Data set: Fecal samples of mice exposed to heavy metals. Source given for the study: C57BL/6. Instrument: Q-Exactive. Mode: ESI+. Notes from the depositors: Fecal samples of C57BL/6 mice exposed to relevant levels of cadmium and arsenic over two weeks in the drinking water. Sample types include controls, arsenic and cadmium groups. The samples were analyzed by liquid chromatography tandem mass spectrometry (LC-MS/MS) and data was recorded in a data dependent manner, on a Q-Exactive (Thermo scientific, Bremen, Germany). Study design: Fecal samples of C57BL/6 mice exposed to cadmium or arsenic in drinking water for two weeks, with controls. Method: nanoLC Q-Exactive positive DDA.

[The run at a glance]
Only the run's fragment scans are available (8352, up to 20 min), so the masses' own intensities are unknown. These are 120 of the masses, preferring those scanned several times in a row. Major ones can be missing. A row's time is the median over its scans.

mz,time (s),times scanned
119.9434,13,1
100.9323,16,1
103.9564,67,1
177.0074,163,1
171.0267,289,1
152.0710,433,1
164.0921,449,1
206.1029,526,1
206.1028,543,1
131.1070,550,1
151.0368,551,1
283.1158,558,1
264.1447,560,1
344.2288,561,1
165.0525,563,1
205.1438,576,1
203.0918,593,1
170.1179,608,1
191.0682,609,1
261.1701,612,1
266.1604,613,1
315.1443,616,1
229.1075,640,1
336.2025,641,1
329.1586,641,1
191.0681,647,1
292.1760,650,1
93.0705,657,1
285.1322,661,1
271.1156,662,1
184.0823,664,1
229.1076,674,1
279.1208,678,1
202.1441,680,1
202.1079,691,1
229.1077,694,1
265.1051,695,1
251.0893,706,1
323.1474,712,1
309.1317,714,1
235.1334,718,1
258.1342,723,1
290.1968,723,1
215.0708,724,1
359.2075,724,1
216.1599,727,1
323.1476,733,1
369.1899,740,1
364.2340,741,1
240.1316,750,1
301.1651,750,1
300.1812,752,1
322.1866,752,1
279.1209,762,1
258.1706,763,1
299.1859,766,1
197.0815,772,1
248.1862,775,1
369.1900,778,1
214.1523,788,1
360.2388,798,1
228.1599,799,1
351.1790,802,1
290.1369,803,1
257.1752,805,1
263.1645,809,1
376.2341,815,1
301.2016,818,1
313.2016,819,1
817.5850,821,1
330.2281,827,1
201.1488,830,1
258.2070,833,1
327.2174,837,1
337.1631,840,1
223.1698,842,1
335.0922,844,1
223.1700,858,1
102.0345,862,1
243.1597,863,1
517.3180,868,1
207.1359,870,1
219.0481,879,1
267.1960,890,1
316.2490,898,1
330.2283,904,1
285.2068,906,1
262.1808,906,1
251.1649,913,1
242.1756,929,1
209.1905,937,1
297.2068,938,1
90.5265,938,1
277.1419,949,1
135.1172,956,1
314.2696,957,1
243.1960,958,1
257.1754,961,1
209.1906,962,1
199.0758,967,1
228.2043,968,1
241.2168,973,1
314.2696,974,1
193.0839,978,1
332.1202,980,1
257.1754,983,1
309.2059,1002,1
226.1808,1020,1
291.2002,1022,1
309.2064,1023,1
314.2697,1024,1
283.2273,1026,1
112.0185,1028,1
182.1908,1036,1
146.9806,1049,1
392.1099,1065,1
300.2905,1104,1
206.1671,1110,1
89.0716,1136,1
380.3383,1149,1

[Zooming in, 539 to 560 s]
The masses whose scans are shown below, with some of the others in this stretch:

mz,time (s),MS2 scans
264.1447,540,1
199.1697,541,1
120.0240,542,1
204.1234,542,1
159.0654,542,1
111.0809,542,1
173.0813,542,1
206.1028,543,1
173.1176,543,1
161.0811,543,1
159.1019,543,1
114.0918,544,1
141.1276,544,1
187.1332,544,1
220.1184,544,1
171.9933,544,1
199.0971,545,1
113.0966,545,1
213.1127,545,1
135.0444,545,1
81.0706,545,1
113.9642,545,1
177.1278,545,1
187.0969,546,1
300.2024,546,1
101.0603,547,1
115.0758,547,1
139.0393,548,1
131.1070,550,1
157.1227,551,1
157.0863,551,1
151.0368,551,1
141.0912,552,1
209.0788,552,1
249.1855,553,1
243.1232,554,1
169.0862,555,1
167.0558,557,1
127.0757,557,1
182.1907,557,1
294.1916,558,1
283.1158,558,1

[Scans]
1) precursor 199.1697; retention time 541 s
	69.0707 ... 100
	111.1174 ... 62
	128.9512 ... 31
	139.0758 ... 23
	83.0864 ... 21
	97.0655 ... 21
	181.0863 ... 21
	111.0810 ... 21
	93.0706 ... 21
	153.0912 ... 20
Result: Ion formula C12H23O2+; adduct and structure open.
Fragment ions: m/z 69.0707 C5H9+ (C7H14O2 lost) | m/z 83.0864 C6H11+ (C6H12O2 lost) | m/z 93.0706 C7H9+ | m/z 97.0655 C6H9O+ (C6H14O lost) | m/z 111.0810 C7H11O+ (C5H12O lost) | m/z 111.1174 C8H15+ (C4H8O2 lost)
Chance of each structure for C12H22O2 [M+H]+: 5-Dodecanolide, CCCCCCCC1CCCC(=O)O1 (0.25) | gamma-Dodecalactone, CCCCCCCCC1CCC(=O)O1 (0.04) | 3-Heptyldihydro-5-methyl-2(3H)-furanone, CCCCCCCC1CC(C)OC1=O (0.04) | none of these (0.67)

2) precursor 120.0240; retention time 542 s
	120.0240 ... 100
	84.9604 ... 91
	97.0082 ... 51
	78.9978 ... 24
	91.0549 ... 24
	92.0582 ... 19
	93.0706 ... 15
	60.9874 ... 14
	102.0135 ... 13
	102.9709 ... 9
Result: Neutral losses: H2O to 102.0135. No confident formula. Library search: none.

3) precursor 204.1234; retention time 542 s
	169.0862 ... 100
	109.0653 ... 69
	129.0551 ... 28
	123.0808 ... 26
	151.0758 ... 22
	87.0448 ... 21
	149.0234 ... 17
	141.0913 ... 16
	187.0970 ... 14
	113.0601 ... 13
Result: Ion formula C9H18NO4+; adduct and structure open.
Fragment ions: m/z 87.0448 C4H7O2+ (C5H11NO2 lost) | m/z 109.0653 C7H9O+ | m/z 113.0601 C6H9O2+ (C3H9NO2 lost) | m/z 129.0551 C6H9O3+ (C3H9NO lost) | m/z 141.0913 C8H13O2+ (CH5NO2 lost) | m/z 151.0758 C9H11O2+ (2 H2O + NH3 lost) | m/z 169.0862 C9H13O3+ (H2O + NH3 lost) | m/z 187.0970 C9H15O4+ (NH3 lost)

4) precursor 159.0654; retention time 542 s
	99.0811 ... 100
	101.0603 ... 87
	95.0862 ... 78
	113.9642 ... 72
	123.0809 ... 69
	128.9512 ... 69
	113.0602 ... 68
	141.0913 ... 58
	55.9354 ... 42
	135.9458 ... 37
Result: Likely formula C7H10O4 ([M+H]+, ion C7H11O4+).

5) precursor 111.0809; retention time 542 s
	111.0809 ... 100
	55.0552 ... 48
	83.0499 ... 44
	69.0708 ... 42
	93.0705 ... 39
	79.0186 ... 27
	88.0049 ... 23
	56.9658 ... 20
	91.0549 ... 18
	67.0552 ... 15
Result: Ion formula C7H11O+; adduct and structure open.
Fragment ions: m/z 55.0552 C4H7+ (C3H4O lost) | m/z 67.0552 C5H7+ (C2H4O lost) | m/z 69.0708 C5H9+ (C2H2O lost) | m/z 83.0499 C5H7O+ (C2H4 lost) | m/z 93.0705 C7H9+ (H2O lost) | m/z 111.0809 C7H11O+ (precursor)

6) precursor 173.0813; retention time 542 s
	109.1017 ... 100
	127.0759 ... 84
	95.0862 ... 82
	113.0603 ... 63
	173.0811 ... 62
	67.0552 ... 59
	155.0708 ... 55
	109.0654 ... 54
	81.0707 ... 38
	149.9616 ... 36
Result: Ion formula C8H13O4+; adduct and structure open.
Fragment ions: m/z 67.0552 C5H7+ (C3H6O4 lost) | m/z 81.0707 C6H9+ (C2H4O4 lost) | m/z 95.0862 C7H11+ (CH2O4 lost) | m/z 109.0654 C7H9O+ (CH2O2 + H2O lost) | m/z 113.0603 C6H9O2+ (C2H4O2 lost) | m/z 127.0759 C7H11O2+ (CH2O2 lost) | m/z 155.0708 C8H11O3+ (H2O lost) | m/z 173.0811 C8H13O4+ (precursor)

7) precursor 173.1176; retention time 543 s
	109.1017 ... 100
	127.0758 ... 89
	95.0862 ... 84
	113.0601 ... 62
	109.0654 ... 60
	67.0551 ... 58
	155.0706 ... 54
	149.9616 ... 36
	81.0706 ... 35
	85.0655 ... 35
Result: Ion formula C9H17O3+; adduct and structure open.
Fragment ions: m/z 67.0551 C5H7+ (C4H10O3 lost) | m/z 81.0706 C6H9+ (C3H8O3 lost) | m/z 85.0655 C5H9O+ (C4H8O2 lost) | m/z 95.0862 C7H11+ (C2H6O3 lost) | m/z 109.0654 C7H9O+ | m/z 109.1017 C8H13+ (CH2O2 + H2O lost) | m/z 113.0601 C6H9O2+ (C3H8O lost) | m/z 127.0758 C7H11O2+ (C2H6O lost)

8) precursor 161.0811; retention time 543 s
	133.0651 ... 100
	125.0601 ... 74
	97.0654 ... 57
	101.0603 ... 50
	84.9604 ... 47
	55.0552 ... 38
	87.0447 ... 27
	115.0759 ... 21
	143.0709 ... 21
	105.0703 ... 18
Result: Likely formula C7H12O4 ([M+H]+, ion C7H13O4+).
Fragment ions: m/z 55.0552 C4H7+ (C3H6O4 lost) | m/z 87.0447 C4H7O2+ (C3H6O2 lost) | m/z 97.0654 C6H9O+ (CH2O2 + H2O lost) | m/z 101.0603 C5H9O2+ (C2H4O2 lost) | m/z 115.0759 C6H11O2+ (CH2O2 lost) | m/z 125.0601 C7H9O2+ (2 H2O lost) | m/z 143.0709 C7H11O3+ (H2O lost)

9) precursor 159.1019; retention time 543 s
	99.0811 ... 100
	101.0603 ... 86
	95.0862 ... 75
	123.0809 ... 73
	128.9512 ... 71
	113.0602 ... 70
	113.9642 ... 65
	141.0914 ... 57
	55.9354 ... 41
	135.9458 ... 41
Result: Likely formula C8H14O3 ([M+H]+, ion C8H15O3+).
Fragment ions: m/z 95.0862 C7H11+ (CH2O2 + H2O lost) | m/z 99.0811 C6H11O+ (C2H4O2 lost) | m/z 101.0603 C5H9O2+ (C3H6O lost) | m/z 113.0602 C6H9O2+ (C2H6O lost) | m/z 141.0914 C8H13O2+ (H2O lost)

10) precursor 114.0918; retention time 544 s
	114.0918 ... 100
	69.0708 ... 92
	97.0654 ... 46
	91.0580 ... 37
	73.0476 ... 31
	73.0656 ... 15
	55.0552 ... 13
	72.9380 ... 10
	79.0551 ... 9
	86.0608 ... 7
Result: Ion formula C6H12NO+; adduct and structure open.
Fragment ions: m/z 55.0552 C4H7+ (C2H5NO lost) | m/z 69.0708 C5H9+ (CH3NO lost) | m/z 73.0656 C4H9O+ (C2H3N lost) | m/z 79.0551 C6H7+ (H2O + NH3 lost) | m/z 86.0608 C4H8NO+ (C2H4 lost) | m/z 97.0654 C6H9O+ (NH3 lost) | m/z 114.0918 C6H12NO+ (precursor)

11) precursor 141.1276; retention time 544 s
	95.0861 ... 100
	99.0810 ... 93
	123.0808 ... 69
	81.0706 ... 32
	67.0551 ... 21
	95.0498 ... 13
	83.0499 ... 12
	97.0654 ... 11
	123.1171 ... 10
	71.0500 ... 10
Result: Likely formula C9H16O ([M+H]+, ion C9H17O+).
Fragment ions: m/z 67.0551 C5H7+ (C4H10O lost) | m/z 71.0500 C4H7O+ (C5H10 lost) | m/z 81.0706 C6H9+ (C3H8O lost) | m/z 83.0499 C5H7O+ (C4H10 lost) | m/z 95.0861 C7H11+ (C2H6O lost) | m/z 97.0654 C6H9O+ (C3H8 lost) | m/z 99.0810 C6H11O+ (C3H6 lost) | m/z 123.1171 C9H15+ (H2O lost)

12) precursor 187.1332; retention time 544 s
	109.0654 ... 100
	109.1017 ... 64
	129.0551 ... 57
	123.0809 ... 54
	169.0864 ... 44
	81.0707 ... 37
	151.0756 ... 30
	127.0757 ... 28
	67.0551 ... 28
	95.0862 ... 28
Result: Likely formula C10H18O3 ([M+H]+, ion C10H19O3+).
Fragment ions: m/z 67.0551 C5H7+ (C5H12O3 lost) | m/z 81.0707 C6H9+ (C4H10O3 lost) | m/z 95.0862 C7H11+ (C3H8O3 lost) | m/z 109.0654 C7H9O+ | m/z 109.1017 C8H13+ (C2H6O3 lost) | m/z 127.0757 C7H11O2+ (C3H8O lost) | m/z 129.0551 C6H9O3+ (C4H10 lost)

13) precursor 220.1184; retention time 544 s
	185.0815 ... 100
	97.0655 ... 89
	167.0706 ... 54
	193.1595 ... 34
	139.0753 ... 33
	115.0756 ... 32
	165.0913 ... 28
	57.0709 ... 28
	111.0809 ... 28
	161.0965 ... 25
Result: Likely formula C9H14O5 ([M+NH4]+, ion C9H18NO5+).
Fragment ions: m/z 57.0709 C4H9+ (C5H9NO5 lost) | m/z 97.0655 C6H9O+ (C3H9NO4 lost) | m/z 111.0809 C7H11O+ (C2H7NO4 lost) | m/z 115.0756 C6H11O2+ (C3H7NO3 lost) | m/z 139.0753 C8H11O2+ | m/z 167.0706 C9H11O3+ (2 H2O + NH3 lost) | m/z 185.0815 C9H13O4+ (H2O + NH3 lost)

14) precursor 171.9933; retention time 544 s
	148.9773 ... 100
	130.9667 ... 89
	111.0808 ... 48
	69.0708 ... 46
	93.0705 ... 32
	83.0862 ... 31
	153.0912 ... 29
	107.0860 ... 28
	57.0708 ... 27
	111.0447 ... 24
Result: No confident formula. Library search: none.

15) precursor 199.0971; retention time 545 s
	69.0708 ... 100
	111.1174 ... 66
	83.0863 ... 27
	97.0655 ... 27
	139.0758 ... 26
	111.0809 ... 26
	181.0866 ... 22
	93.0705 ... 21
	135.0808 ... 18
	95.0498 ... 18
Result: Ion formula C10H15O4+; adduct and structure open.
Fragment ions: m/z 69.0708 C5H9+ (C5H6O4 lost) | m/z 83.0863 C6H11+ (C4H4O4 lost) | m/z 93.0705 C7H9+ (C3H6O4 lost) | m/z 95.0498 C6H7O+ (C4H8O3 lost) | m/z 97.0655 C6H9O+ (C4H6O3 lost) | m/z 111.0809 C7H11O+ (C3H4O3 lost) | m/z 111.1174 C8H15+ (C2O4 lost) | m/z 135.0808 C9H11O+ (CH2O2 + H2O lost) | m/z 139.0758 C8H11O2+ (C2H4O2 lost) | m/z 181.0866 C10H13O3+ (H2O lost)

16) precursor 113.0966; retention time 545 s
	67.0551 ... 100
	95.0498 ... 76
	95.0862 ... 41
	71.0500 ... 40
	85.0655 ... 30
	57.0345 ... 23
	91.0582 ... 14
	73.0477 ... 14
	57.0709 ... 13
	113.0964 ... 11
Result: Ion formula C7H13O+; adduct and structure open.
Fragment ions: m/z 57.0345 C3H5O+ (C4H8 lost) | m/z 57.0709 C4H9+ (C3H4O lost) | m/z 67.0551 C5H7+ (C2H6O lost) | m/z 71.0500 C4H7O+ (C3H6 lost) | m/z 85.0655 C5H9O+ (C2H4 lost) | m/z 95.0862 C7H11+ (H2O lost) | m/z 113.0964 C7H13O+ (precursor)

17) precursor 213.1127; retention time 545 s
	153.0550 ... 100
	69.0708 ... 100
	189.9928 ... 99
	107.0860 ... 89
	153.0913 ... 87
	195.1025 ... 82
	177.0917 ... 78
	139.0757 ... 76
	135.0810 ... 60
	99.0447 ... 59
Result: Ion formula C11H17O4+; adduct and structure open.
Fragment ions: m/z 69.0708 C5H9+ (C6H8O4 lost) | m/z 99.0447 C5H7O2+ (C6H10O2 lost) | m/z 107.0860 C8H11+ (C3H6O4 lost) | m/z 135.0810 C9H11O+ (C2H6O3 lost) | m/z 139.0757 C8H11O2+ (C3H6O2 lost) | m/z 153.0550 C8H9O3+ (C3H8O lost) | m/z 153.0913 C9H13O2+ (C2H4O2 lost) | m/z 177.0917 C11H13O2+ (2 H2O lost) | m/z 195.1025 C11H15O3+ (H2O lost)

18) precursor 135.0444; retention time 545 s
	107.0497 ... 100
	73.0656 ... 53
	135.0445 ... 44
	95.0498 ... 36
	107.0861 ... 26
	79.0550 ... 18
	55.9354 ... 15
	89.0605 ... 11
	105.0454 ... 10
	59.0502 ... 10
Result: Ion formula C8H7O2+; adduct and structure open.
Fragment ions: m/z 79.0550 C6H7+ (C2O2 lost) | m/z 107.0497 C7H7O+ (CO lost) | m/z 135.0445 C8H7O2+ (precursor)

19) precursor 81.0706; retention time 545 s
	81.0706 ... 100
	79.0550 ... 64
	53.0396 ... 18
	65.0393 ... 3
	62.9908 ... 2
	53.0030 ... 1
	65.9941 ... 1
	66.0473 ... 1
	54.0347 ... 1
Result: Ion formula C6H9+; adduct and structure open.

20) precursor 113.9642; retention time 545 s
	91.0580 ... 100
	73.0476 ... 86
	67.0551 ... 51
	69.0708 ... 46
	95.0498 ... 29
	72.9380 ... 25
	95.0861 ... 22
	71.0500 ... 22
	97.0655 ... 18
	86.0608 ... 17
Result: No confident formula. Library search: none.

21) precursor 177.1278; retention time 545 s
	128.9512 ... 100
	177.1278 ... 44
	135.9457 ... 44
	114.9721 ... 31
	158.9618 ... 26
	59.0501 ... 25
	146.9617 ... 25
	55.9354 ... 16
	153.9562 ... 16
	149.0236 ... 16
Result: Ion formula C12H17O+; adduct and structure open. This scan alone may not settle the call. Some main peaks are unassigned, so the spectrum may be mixed.

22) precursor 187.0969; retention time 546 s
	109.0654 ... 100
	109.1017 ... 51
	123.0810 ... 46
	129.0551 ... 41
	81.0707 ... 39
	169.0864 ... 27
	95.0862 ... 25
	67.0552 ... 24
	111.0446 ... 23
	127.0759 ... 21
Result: Likely formula C9H14O4 ([M+H]+, ion C9H15O4+).
Fragment ions: m/z 67.0552 C5H7+ (C4H8O4 lost) | m/z 81.0707 C6H9+ (C3H6O4 lost) | m/z 95.0862 C7H11+ (C2H4O4 lost) | m/z 109.0654 C7H9O+ (C2H6O3 lost) | m/z 109.1017 C8H13+ (CH2O4 lost) | m/z 111.0446 C6H7O2+ (C3H8O2 lost) | m/z 127.0759 C7H11O2+ (C2H4O2 lost) | m/z 129.0551 C6H9O3+ (C3H6O lost) | m/z 169.0864 C9H13O3+ (H2O lost)

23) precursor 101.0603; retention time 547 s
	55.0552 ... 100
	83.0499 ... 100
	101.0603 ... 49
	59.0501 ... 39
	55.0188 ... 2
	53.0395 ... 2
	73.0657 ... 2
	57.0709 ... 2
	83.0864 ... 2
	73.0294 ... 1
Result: Ion formula C5H9O2+; adduct and structure open.
Fragment ions: m/z 55.0552 C4H7+ (CH2O2 lost) | m/z 59.0501 C3H7O+ (C2H2O lost) | m/z 83.0499 C5H7O+ (H2O lost) | m/z 101.0603 C5H9O2+ (precursor)

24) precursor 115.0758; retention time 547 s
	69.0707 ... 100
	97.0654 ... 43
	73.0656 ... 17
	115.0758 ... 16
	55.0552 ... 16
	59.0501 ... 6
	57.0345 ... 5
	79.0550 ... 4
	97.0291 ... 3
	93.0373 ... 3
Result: Ion formula C6H11O2+; adduct and structure open.
Fragment ions: m/z 55.0552 C4H7+ (C2H4O2 lost) | m/z 57.0345 C3H5O+ (C3H6O lost) | m/z 59.0501 C3H7O+ (C3H4O lost) | m/z 69.0707 C5H9+ (CH2O2 lost) | m/z 73.0656 C4H9O+ (C2H2O lost) | m/z 79.0550 C6H7+ (2 H2O lost) | m/z 97.0654 C6H9O+ (H2O lost) | m/z 115.0758 C6H11O2+ (precursor)

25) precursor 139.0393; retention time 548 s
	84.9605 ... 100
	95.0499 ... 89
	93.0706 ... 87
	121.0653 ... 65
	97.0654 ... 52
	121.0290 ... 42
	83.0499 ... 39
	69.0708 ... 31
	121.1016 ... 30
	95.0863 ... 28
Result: Likely formula C7H6O3 ([M+H]+, ion C7H7O3+). Some main peaks are unassigned, so the spectrum may be mixed.

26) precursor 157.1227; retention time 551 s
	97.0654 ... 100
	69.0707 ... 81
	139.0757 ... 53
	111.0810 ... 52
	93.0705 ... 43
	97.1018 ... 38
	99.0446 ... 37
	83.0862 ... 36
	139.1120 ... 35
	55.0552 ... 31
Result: Likely formula C9H16O2 ([M+H]+, ion C9H17O2+).
Fragment ions: m/z 55.0552 C4H7+ (C5H10O2 lost) | m/z 69.0707 C5H9+ (C4H8O2 lost) | m/z 83.0862 C6H11+ (C3H6O2 lost) | m/z 93.0705 C7H9+ | m/z 97.0654 C6H9O+ (C3H8O lost) | m/z 97.1018 C7H13+ (C2H4O2 lost) | m/z 99.0446 C5H7O2+ (C4H10 lost) | m/z 111.0810 C7H11O+ (C2H6O lost) | m/z 139.1120 C9H15O+ (H2O lost)

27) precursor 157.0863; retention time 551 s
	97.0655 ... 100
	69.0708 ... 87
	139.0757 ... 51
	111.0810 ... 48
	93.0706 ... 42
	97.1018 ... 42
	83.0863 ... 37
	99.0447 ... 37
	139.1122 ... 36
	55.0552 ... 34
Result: Ion formula C8H13O3+; adduct and structure open.
Fragment ions: m/z 55.0552 C4H7+ (C4H6O3 lost) | m/z 69.0708 C5H9+ (C3H4O3 lost) | m/z 83.0863 C6H11+ (C2H2O3 lost) | m/z 93.0706 C7H9+ (CH2O2 + H2O lost) | m/z 97.0655 C6H9O+ (C2H4O2 lost) | m/z 99.0447 C5H7O2+ (C3H6O lost) | m/z 111.0810 C7H11O+ (CH2O2 lost) | m/z 139.0757 C8H11O2+ (H2O lost)

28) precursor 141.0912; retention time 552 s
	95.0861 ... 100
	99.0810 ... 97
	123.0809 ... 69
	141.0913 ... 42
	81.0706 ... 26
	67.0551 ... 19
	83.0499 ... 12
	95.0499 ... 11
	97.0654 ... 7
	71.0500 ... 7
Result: Ion formula C8H13O2+; adduct and structure open.
Fragment ions: m/z 67.0551 C5H7+ (C3H6O2 lost) | m/z 71.0500 C4H7O+ (C4H6O lost) | m/z 81.0706 C6H9+ (C2H4O2 lost) | m/z 83.0499 C5H7O+ (C3H6O lost) | m/z 95.0499 C6H7O+ (C2H6O lost) | m/z 95.0861 C7H11+ (CH2O2 lost) | m/z 97.0654 C6H9O+ (C2H4O lost) | m/z 99.0810 C6H11O+ (C2H2O lost) | m/z 141.0913 C8H13O2+ (precursor)

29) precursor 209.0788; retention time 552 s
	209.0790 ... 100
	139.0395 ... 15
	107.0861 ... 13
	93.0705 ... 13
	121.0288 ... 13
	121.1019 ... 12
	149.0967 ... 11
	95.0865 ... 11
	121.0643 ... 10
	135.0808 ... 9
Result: Likely formula C9H14O4 ([M+Na]+, ion C9H14NaO4+).
Fragment ions: m/z 93.0705 C7H9+ (C2H5NaO4 lost) | m/z 95.0865 C7H11+ (C2H3NaO4 lost) | m/z 107.0861 C8H11+ (CH3NaO4 lost) | m/z 121.0288 C7H5O2+ | m/z 135.0808 C9H11O+ | m/z 139.0395 C7H7O3+ | m/z 209.0790 C9H14NaO4+ (precursor)

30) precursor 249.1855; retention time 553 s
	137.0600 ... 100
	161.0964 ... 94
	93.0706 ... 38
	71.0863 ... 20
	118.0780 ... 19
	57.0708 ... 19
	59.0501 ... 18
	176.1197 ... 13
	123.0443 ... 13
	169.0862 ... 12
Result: Likely formula C16H24O2 ([M+H]+, ion C16H25O2+).
Fragment ions: m/z 57.0708 C4H9+ (C12H16O2 lost) | m/z 59.0501 C3H7O+ (C13H18O lost) | m/z 71.0863 C5H11+ (C11H14O2 lost) | m/z 93.0706 C7H9+ (C9H16O2 lost) | m/z 118.0780 C9H10+• | m/z 123.0443 C7H7O2+ (C9H18 lost) | m/z 137.0600 C8H9O2+ (C8H16 lost) | m/z 161.0964 C11H13O+ (C5H12O lost) | m/z 176.1197 C12H16O+•

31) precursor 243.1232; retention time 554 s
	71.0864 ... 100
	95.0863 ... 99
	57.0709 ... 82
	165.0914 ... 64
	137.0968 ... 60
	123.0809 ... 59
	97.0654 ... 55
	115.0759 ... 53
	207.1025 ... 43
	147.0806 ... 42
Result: Likely formula C12H18O5 ([M+H]+, ion C12H19O5+).
Fragment ions: m/z 57.0709 C4H9+ (C8H10O5 lost) | m/z 71.0864 C5H11+ (C7H8O5 lost) | m/z 95.0863 C7H11+ (C5H8O5 lost) | m/z 97.0654 C6H9O+ (C6H10O4 lost) | m/z 115.0759 C6H11O2+ (C6H8O3 lost) | m/z 137.0968 C9H13O+ (C3H6O4 lost) | m/z 147.0806 C10H11O+ | m/z 165.0914 C10H13O2+ (C2H6O3 lost) | m/z 207.1025 C12H15O3+ (2 H2O lost)

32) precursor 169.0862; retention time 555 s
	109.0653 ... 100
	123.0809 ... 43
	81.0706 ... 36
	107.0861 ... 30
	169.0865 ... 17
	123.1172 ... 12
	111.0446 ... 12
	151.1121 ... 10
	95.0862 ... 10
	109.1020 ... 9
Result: Ion formula C9H13O3+; adduct and structure open.
Fragment ions: m/z 81.0706 C6H9+ (C3H4O3 lost) | m/z 95.0862 C7H11+ (C2H2O3 lost) | m/z 107.0861 C8H11+ (CH2O3 lost) | m/z 109.0653 C7H9O+ (C2H4O2 lost) | m/z 111.0446 C6H7O2+ (C3H6O lost) | m/z 169.0865 C9H13O3+ (precursor)

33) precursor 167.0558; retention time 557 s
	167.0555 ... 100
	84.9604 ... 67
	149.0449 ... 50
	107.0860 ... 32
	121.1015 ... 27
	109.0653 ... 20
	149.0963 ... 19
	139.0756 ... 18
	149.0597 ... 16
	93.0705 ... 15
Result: Neutral losses: H2O to 149.0449. No confident formula. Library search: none.

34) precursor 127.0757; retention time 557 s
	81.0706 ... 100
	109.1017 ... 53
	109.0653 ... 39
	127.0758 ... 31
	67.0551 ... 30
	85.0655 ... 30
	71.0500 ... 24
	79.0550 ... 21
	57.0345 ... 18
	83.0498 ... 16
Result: Likely formula C7H10O2 ([M+H]+, ion C7H11O2+).
Fragment ions: m/z 57.0345 C3H5O+ (C4H6O lost) | m/z 67.0551 C5H7+ (C2H4O2 lost) | m/z 71.0500 C4H7O+ (C3H4O lost) | m/z 79.0550 C6H7+ (CH4O2 lost) | m/z 81.0706 C6H9+ (CH2O2 lost) | m/z 83.0498 C5H7O+ (C2H4O lost) | m/z 85.0655 C5H9O+ (C2H2O lost) | m/z 109.0653 C7H9O+ (H2O lost) | m/z 127.0758 C7H11O2+ (precursor)

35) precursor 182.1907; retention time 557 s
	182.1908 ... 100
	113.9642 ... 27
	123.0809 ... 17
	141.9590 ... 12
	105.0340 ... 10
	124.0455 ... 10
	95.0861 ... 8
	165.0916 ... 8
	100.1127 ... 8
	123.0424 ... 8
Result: Best ion formula, uncertain: C12H24N+. The call may need more than this one scan.

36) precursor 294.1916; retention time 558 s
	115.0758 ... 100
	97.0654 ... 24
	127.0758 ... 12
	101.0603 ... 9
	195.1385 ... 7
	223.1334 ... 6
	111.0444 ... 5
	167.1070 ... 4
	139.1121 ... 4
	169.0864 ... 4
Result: Likely formula C13H24O6 ([M+NH4]+, ion C13H28NO6+).
Fragment ions: m/z 97.0654 C6H9O+ | m/z 101.0603 C5H9O2+ (C8H19NO4 lost) | m/z 111.0444 C6H7O2+ | m/z 115.0758 C6H11O2+ (C7H17NO4 lost) | m/z 127.0758 C7H11O2+ | m/z 139.1121 C9H15O+ | m/z 167.1070 C10H15O2+ | m/z 195.1385 C12H19O2+ | m/z 223.1334 C13H19O3+

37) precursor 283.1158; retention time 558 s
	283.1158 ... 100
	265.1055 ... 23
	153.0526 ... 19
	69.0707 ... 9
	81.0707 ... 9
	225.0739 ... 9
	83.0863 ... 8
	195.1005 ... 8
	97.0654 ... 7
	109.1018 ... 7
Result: Best ion formula, uncertain: C12H20NaO6+.
Fragment ions: m/z 69.0707 C5H9+ | m/z 81.0707 C6H9+ | m/z 83.0863 C6H11+ | m/z 97.0654 C6H9O+ (C6H11NaO5 lost) | m/z 109.1018 C8H13+ (C4H7NaO6 lost) | m/z 153.0526 C6H10NaO3+ (C6H10O3 lost) | m/z 195.1005 C9H16NaO3+ (C3H4O3 lost) | m/z 225.0739 C9H14NaO5+ (C3H6O lost) | m/z 265.1055 C12H18NaO5+ (H2O lost) | m/z 283.1158 C12H20NaO6+ (precursor)

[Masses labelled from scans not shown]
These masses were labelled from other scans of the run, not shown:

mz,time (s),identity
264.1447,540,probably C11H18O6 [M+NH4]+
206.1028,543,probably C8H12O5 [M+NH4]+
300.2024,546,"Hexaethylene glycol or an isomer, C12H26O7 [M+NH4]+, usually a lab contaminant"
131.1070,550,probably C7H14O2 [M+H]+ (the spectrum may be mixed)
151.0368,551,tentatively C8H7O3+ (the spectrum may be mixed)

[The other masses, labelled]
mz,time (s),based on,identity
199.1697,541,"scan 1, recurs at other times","C12H23O2+ (perhaps background, or a peak's tail)"
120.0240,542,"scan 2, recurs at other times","no label (perhaps background, or a peak's tail)"
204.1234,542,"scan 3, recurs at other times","C9H18NO4+ (perhaps background, or a peak's tail)"
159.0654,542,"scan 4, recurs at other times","probably C7H10O4 [M+H]+ (perhaps background, or a peak's tail)"
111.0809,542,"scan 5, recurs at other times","C7H11O+ (perhaps background, or a peak's tail)"
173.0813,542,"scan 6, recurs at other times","C8H13O4+ (perhaps background, or a peak's tail)"
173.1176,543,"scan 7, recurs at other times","C9H17O3+ (perhaps background, or a peak's tail)"
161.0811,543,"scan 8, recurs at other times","probably C7H12O4 [M+H]+ (perhaps background, or a peak's tail)"
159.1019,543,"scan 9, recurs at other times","probably C8H14O3 [M+H]+ (perhaps background, or a peak's tail)"
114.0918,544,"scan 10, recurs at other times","C6H12NO+ (perhaps background, or a peak's tail)"
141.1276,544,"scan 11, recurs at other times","probably C9H16O [M+H]+ (perhaps background, or a peak's tail)"
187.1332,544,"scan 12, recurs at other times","probably C10H18O3 [M+H]+ (perhaps background, or a peak's tail)"
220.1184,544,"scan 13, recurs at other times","probably C9H14O5 [M+NH4]+ (perhaps background, or a peak's tail)"
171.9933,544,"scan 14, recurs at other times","no label (perhaps background, or a peak's tail)"
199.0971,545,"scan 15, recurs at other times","C10H15O4+ (perhaps background, or a peak's tail)"
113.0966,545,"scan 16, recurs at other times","C7H13O+ (perhaps background, or a peak's tail)"
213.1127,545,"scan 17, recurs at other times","C11H17O4+ (perhaps background, or a peak's tail)"
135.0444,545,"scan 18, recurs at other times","C8H7O2+ (perhaps background, or a peak's tail)"
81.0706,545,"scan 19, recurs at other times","probably C6H9+ (perhaps background, or a peak's tail)"
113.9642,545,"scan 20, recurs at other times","no label (perhaps background, or a peak's tail)"
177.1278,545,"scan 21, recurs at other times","probably C12H17O+ (the spectrum may be mixed) (perhaps background, or a peak's tail)"
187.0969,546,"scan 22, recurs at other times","probably C9H14O4 [M+H]+ (perhaps background, or a peak's tail)"
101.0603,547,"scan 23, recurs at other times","C5H9O2+ (perhaps background, or a peak's tail)"
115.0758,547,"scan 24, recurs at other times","C6H11O2+ (perhaps background, or a peak's tail)"
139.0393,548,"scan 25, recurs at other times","probably C7H6O3 [M+H]+ (the spectrum may be mixed) (perhaps background, or a peak's tail)"
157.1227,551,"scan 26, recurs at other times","probably C9H16O2 [M+H]+ (perhaps background, or a peak's tail)"
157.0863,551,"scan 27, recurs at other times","C8H13O3+ (perhaps background, or a peak's tail)"
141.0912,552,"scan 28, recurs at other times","C8H13O2+ (perhaps background, or a peak's tail)"
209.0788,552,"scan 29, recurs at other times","probably C9H14O4 [M+Na]+ (perhaps background, or a peak's tail)"
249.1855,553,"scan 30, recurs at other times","probably C16H24O2 [M+H]+ (perhaps background, or a peak's tail)"
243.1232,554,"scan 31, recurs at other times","probably C12H18O5 [M+H]+ (perhaps background, or a peak's tail)"
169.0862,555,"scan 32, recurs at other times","C9H13O3+ (perhaps background, or a peak's tail)"
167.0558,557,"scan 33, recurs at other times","no label (perhaps background, or a peak's tail)"
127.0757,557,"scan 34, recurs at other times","probably C7H10O2 [M+H]+ (perhaps background, or a peak's tail)"
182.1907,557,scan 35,tentatively C12H24N+
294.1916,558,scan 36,probably C13H24O6 [M+NH4]+
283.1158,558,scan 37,tentatively C12H20NaO6+